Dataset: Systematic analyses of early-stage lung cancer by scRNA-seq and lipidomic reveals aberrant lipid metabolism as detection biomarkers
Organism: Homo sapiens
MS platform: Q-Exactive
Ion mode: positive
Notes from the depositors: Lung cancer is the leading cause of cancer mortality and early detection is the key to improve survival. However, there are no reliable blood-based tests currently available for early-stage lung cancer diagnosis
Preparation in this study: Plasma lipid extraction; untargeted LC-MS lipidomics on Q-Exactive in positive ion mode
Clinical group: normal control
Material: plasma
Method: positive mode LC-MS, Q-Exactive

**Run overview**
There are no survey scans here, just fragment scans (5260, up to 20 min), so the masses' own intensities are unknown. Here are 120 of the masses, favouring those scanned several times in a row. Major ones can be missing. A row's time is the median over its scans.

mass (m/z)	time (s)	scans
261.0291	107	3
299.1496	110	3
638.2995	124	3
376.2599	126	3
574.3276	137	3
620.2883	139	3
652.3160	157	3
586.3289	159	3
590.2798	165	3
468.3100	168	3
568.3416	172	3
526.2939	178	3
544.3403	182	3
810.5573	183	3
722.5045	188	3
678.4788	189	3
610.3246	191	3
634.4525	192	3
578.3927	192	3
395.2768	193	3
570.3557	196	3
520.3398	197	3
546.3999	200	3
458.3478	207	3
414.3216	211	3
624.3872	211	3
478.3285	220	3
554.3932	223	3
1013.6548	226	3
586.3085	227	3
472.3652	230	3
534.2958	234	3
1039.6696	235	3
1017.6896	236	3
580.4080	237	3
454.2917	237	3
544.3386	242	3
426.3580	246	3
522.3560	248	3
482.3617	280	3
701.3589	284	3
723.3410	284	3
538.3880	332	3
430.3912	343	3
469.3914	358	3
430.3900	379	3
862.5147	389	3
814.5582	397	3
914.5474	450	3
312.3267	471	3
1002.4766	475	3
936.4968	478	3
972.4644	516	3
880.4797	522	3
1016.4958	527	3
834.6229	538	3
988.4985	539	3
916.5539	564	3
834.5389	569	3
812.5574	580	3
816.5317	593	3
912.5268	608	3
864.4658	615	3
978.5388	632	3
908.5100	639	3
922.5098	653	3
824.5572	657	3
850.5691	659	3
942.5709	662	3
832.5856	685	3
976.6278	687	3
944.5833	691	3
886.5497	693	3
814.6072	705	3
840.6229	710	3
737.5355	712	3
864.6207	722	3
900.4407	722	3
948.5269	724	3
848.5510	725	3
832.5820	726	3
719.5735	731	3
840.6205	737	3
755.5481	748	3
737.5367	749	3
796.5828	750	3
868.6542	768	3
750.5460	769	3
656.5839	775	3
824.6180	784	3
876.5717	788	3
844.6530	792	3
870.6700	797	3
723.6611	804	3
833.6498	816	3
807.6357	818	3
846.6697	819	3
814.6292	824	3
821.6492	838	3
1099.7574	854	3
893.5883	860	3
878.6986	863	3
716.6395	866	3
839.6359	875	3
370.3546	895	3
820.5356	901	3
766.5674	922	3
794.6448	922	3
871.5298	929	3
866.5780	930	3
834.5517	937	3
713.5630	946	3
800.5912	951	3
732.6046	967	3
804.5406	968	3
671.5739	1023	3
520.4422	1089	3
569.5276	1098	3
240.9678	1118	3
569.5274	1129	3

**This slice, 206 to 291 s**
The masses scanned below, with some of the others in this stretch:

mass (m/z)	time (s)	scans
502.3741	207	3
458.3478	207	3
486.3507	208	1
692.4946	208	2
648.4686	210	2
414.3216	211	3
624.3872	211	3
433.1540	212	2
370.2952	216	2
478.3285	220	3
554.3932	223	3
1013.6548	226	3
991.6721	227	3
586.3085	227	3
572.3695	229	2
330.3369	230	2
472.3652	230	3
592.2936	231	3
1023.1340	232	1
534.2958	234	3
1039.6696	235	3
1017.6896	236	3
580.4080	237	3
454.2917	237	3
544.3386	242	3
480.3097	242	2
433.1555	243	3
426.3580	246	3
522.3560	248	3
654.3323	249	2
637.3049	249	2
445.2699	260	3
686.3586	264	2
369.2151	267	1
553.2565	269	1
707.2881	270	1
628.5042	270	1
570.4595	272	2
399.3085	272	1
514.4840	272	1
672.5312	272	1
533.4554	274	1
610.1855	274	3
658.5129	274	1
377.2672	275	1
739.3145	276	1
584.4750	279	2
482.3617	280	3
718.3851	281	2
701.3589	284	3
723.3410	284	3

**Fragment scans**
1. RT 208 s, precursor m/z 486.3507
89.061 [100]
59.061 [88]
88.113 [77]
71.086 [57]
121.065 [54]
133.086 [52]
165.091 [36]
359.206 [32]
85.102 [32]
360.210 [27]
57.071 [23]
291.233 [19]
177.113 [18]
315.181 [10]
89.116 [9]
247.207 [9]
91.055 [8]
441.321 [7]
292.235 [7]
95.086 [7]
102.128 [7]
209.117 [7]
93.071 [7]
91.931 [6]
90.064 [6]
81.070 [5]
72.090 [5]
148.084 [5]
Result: Best ion formula, uncertain: C27H49O7+. What was isolated is the M+1 isotope of that ion. Estimated probability 0.71.

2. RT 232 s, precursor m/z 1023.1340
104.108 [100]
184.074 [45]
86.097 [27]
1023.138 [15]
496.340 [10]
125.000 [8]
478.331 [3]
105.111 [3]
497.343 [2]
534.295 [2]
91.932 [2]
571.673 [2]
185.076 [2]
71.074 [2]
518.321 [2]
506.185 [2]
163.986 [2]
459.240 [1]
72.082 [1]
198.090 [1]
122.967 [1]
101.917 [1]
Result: Low-mass fragments fit 104.108 C5H14NO+, 86.097 C5H12N+. Commonly read as 104.108 (choline), though other structures fit. No formula scored well. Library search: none.

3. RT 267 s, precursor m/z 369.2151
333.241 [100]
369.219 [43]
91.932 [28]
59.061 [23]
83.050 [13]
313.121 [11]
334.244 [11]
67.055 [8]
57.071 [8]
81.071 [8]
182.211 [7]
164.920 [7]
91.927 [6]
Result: Ion C19H35ClNaO3+, likely [M+Na]+ of C19H35ClO3; structure open. Estimated probability 0.91.
Fragment ions:
  m/z 369.219 precursor
  m/z 333.241 C19H34NaO3+ (loss of HCl)
  m/z 83.050 C5H7O+
  m/z 81.071 C6H9+
  m/z 67.055 C5H7+
  m/z 57.071 C4H9+

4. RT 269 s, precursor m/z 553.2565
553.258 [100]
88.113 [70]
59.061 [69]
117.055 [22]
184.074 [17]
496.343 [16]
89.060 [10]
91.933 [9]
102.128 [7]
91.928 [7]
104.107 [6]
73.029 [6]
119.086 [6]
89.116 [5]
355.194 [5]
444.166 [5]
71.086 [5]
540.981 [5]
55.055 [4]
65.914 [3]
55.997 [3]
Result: Low-mass fragments fit 119.086 C9H11+, 117.055 C5H9O3+, 104.107 C5H14NO+, 102.128 C6H16N+, 89.060 C4H9O2+, 88.113 C5H14N+, 73.029 C3H5O2+, 71.086 C5H11+, 59.061 C2H7N2+, 55.055 C4H7+. No formula scored well. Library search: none.

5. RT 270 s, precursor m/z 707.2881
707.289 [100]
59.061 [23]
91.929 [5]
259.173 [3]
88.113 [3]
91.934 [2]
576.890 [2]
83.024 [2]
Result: Best ion formula, uncertain: C34H54KO9P2+. Another ion of the same compound would help confirm this.

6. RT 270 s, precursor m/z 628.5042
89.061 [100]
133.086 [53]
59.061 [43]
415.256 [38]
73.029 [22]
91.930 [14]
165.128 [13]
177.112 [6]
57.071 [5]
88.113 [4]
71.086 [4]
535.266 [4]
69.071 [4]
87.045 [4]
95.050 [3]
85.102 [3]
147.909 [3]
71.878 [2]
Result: Low-mass fragments fit 89.061 C4H9O2+, 73.029 C3H5O2+, 59.061 C2H7N2+. Commonly read as 89.061 (polyethylene glycol unit), though other structures fit. No formula scored well. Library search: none.

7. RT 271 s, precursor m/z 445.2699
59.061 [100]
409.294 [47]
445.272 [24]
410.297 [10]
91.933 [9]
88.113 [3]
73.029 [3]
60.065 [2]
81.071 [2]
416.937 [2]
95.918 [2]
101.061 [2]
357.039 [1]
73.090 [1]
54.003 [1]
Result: Best ion formula, uncertain: C21H43NaO6P+. Another ion of the same compound would help confirm this. Much of the strong signal is not assigned to this ion.

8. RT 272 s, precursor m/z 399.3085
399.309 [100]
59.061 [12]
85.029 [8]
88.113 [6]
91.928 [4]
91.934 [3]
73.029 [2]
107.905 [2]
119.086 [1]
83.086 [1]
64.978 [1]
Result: Composition C21H44NaO5+; not identified further. Another ion of the same compound would help confirm this.

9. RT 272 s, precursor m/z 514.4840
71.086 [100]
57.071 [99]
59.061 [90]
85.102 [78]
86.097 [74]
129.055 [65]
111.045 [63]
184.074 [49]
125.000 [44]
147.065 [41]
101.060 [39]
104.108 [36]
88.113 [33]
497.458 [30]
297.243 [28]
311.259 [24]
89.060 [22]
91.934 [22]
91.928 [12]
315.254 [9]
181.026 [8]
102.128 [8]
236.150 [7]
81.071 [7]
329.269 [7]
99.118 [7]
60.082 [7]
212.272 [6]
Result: Losses from the precursor: NH3 to 497.458. Low-mass fragments fit 104.108 C5H14NO+, 102.128 C6H16N+, 99.118 C7H15+, 89.060 C4H9O2+, 88.113 C5H14N+, 86.097 C5H12N+, 85.102 C6H13+, 81.071 C6H9+, 71.086 C5H11+, 60.082 C3H10N+, 59.061 C2H7N2+, 57.071 C4H9+. Commonly read as 104.108 (choline), 89.060 (polyethylene glycol unit), though other structures fit. No formula scored well. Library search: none.

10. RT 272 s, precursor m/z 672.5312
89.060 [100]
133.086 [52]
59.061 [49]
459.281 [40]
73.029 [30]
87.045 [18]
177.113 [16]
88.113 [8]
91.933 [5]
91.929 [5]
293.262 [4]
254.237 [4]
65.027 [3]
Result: Low-mass fragments fit 89.060 C4H9O2+, 88.113 C5H14N+, 87.045 C4H7O2+, 73.029 C3H5O2+, 59.061 C2H7N2+. Commonly read as 89.060 (polyethylene glycol unit), though other structures fit. No formula scored well. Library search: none.

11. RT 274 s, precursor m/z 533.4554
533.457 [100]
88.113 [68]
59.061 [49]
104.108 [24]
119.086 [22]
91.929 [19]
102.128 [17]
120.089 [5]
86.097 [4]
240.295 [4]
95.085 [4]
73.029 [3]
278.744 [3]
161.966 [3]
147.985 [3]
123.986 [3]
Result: Composition C32H62NaO4+; not identified further. Another ion of the same compound would help confirm this. Much of the strong signal is not assigned to this ion.

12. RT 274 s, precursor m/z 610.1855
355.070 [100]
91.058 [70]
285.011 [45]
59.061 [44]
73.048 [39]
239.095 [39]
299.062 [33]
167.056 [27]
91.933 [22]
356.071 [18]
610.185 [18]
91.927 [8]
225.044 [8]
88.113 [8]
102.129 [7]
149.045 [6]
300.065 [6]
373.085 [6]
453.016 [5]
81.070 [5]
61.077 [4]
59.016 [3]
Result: Likely siloxane background ion. Estimated probability 0.95.

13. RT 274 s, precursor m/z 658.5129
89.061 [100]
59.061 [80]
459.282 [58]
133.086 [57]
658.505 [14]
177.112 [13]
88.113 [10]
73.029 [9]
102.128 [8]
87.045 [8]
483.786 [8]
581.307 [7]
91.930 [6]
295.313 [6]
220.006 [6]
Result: Best ion formula, uncertain: C33H72NO11+. Estimated probability 0.72.
Fragment ions:
  m/z 459.282 C20H43O11+ (loss of C13H29N)
  m/z 177.112 C8H17O4+
  m/z 133.086 C6H13O3+
  m/z 89.061 C4H9O2+
  m/z 87.045 C4H7O2+
  m/z 73.029 C3H5O2+
Structure candidates for C33H68O11 [M+NH4]+, most likely first:
  C13-Alcohol-10-ethoxylate, CCCCCCCCCCCCCOCCOCCOCCOCCOCCOCCOCCOCCOCCOCCO 22%
  CCCCCCCCCCCC(C)OCCOCCOCCOCCOCCOCCOCCOCCOCCOCCO 16%
  not listed 62%

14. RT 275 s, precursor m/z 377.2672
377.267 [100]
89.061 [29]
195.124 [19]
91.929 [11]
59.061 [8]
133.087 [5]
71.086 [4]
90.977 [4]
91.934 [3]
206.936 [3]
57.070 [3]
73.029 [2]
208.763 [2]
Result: Best ion formula, uncertain: C21H38NaO4+. Another ion of the same compound would help confirm this.

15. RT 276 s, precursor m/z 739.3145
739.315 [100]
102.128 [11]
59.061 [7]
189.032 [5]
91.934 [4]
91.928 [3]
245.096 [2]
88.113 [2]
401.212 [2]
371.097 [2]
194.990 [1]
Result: Best ion formula, uncertain: C35H58KO10P2+. Another ion of the same compound would help confirm this.

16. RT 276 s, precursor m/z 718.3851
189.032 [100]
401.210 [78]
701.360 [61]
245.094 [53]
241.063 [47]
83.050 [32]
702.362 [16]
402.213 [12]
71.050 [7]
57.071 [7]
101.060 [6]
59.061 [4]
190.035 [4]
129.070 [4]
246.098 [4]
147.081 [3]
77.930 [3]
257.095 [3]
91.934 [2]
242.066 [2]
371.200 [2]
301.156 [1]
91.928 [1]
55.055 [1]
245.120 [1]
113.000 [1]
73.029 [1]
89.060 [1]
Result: Ion C35H62NO10P2+, likely [M+NH4]+ of C35H58O10P2; structure open. Estimated probability 0.75.
Fragment ions:
  m/z 701.360 C35H59O10P2+ (loss of NH3)
  m/z 401.210 C20H34O6P+
  m/z 245.094 C11H18O4P+
  m/z 241.063 C11H14O4P+
  m/z 189.032 C7H10O4P+
  m/z 101.060 C5H9O2+
  m/z 83.050 C5H7O+
  m/z 71.050 C4H7O+
  m/z 57.071 C4H9+
Structure candidates for C35H58O10P2 [M+NH4]+, most likely first:
  COP(=O)(OCC(CO)(CO)COP(=O)(OC)Oc1ccc(C(C)(C)C)cc1C(C)(C)C)Oc1ccc(C(C)(C)C)cc1C(C)(C)C (in silico) 13%
  not listed 87%

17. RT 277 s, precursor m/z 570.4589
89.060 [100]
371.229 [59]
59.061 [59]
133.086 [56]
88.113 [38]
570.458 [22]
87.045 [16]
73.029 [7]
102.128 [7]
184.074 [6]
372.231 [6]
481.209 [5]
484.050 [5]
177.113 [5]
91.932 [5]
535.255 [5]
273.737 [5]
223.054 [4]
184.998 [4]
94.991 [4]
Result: Best ion formula, uncertain: C29H64NO9+. This scan alone may not settle the call. Estimated probability 0.71.
Fragment ions:
  m/z 570.458 precursor
  m/z 371.229 C16H35O9+ (loss of C13H29N)
  m/z 177.113 C8H17O4+
  m/z 133.086 C6H13O3+
  m/z 89.060 C4H9O2+
  m/z 87.045 C4H7O2+
  m/z 73.029 C3H5O2+

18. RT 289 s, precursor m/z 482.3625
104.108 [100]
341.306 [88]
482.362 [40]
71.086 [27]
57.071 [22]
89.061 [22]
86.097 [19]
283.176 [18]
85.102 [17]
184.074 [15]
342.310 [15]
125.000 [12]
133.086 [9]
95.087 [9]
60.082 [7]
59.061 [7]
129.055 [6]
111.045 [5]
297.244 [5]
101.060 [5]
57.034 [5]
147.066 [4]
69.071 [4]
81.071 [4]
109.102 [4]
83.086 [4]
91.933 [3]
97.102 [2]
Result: Tentatively the lipid LPC O-16:0 (C24H52NO6P, [M+H]+). Estimated probability 0.60.
Fragment ions:
  m/z 482.362 precursor
  m/z 341.306 C21H41O3+
  m/z 129.055 C6H9O3+
  m/z 125.000 C2H6O4P+
  m/z 111.045 C6H7O2+
  m/z 104.108 C5H14NO+
  m/z 101.060 C5H9O2+
  m/z 95.087 C7H11+
  m/z 86.097 C5H12N+
  m/z 85.102 C6H13+
  m/z 71.086 C5H11+
  m/z 69.071 C5H9+
  m/z 60.082 C3H10N+
  m/z 57.071 C4H9+
  m/z 57.034 C3H5O+

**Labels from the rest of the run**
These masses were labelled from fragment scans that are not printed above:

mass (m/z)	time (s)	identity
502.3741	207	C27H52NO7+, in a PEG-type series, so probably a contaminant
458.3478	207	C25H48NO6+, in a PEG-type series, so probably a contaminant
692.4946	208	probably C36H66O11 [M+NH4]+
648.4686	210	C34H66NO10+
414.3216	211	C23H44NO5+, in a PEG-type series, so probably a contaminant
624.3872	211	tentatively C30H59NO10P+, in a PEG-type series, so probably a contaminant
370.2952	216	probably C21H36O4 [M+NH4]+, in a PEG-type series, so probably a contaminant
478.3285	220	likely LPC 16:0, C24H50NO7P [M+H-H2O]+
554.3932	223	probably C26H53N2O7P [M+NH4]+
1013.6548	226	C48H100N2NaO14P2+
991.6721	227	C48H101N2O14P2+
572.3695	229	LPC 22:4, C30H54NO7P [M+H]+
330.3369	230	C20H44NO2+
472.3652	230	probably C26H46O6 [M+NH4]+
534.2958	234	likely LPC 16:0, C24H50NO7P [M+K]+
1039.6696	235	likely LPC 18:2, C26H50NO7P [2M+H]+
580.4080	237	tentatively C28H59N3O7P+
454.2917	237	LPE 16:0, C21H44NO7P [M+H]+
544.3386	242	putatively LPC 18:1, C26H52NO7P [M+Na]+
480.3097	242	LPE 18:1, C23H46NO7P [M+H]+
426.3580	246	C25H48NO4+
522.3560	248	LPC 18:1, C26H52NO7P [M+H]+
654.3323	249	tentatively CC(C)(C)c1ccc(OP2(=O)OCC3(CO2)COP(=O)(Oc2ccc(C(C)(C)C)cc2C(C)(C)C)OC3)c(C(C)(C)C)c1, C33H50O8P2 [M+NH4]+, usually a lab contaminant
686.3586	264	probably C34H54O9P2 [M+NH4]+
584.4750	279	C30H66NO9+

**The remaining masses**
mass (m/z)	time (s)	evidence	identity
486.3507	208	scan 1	perhaps an isotope peak of C27H49O7+
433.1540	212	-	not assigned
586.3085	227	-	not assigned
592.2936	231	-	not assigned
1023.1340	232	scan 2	not assigned
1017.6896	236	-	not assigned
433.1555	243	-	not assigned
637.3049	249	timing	probably [M+H]+ of the molecule that gives 654.3323 (C33H50O8P2), usually a lab contaminant
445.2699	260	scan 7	tentatively C21H43NaO6P+ (the spectrum may be mixed)
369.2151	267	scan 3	probably C19H35ClO3 [M+Na]+
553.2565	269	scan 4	not assigned
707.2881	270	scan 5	tentatively C34H54KO9P2+
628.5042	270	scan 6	not assigned
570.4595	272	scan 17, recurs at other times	tentatively C29H64NO9+ (perhaps background, or a peak's tail)
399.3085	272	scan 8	probably C21H44NaO5+
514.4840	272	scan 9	not assigned
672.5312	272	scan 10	not assigned
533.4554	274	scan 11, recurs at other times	probably C32H62NaO4+ (the spectrum may be mixed) (perhaps background, or a peak's tail)
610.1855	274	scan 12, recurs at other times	probably a siloxane background ion (perhaps background, or a peak's tail)
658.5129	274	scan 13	tentatively C33H72NO11+
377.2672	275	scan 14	tentatively C21H38NaO4+
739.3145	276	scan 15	tentatively C35H58KO10P2+
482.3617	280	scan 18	tentatively LPC O-16:0, C24H52NO6P [M+H]+
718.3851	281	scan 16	probably C35H58O10P2 [M+NH4]+
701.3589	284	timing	probably [M+H]+ of the molecule that gives 718.3851 (C35H58O10P2)
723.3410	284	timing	probably [M+Na]+ of the molecule that gives 718.3851 (C35H58O10P2)

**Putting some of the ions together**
- At 249 s, 2 masses probably come from one molecule, tentatively CC(C)(C)c1ccc(OP2(=O)OCC3(CO2)COP(=O)(Oc2ccc(C(C)(C)C)cc2C(C)(C)C)OC3)c(C(C)(C)C)c1 (C33H50O8P2), usually a lab contaminant: 654.3323 [M+NH4]+ and 637.3049 [M+H]+.
- At 281 s, 3 masses probably come from one molecule, C35H58O10P2: 718.3851 [M+NH4]+, 701.3589 [M+H]+ and 723.3410 [M+Na]+.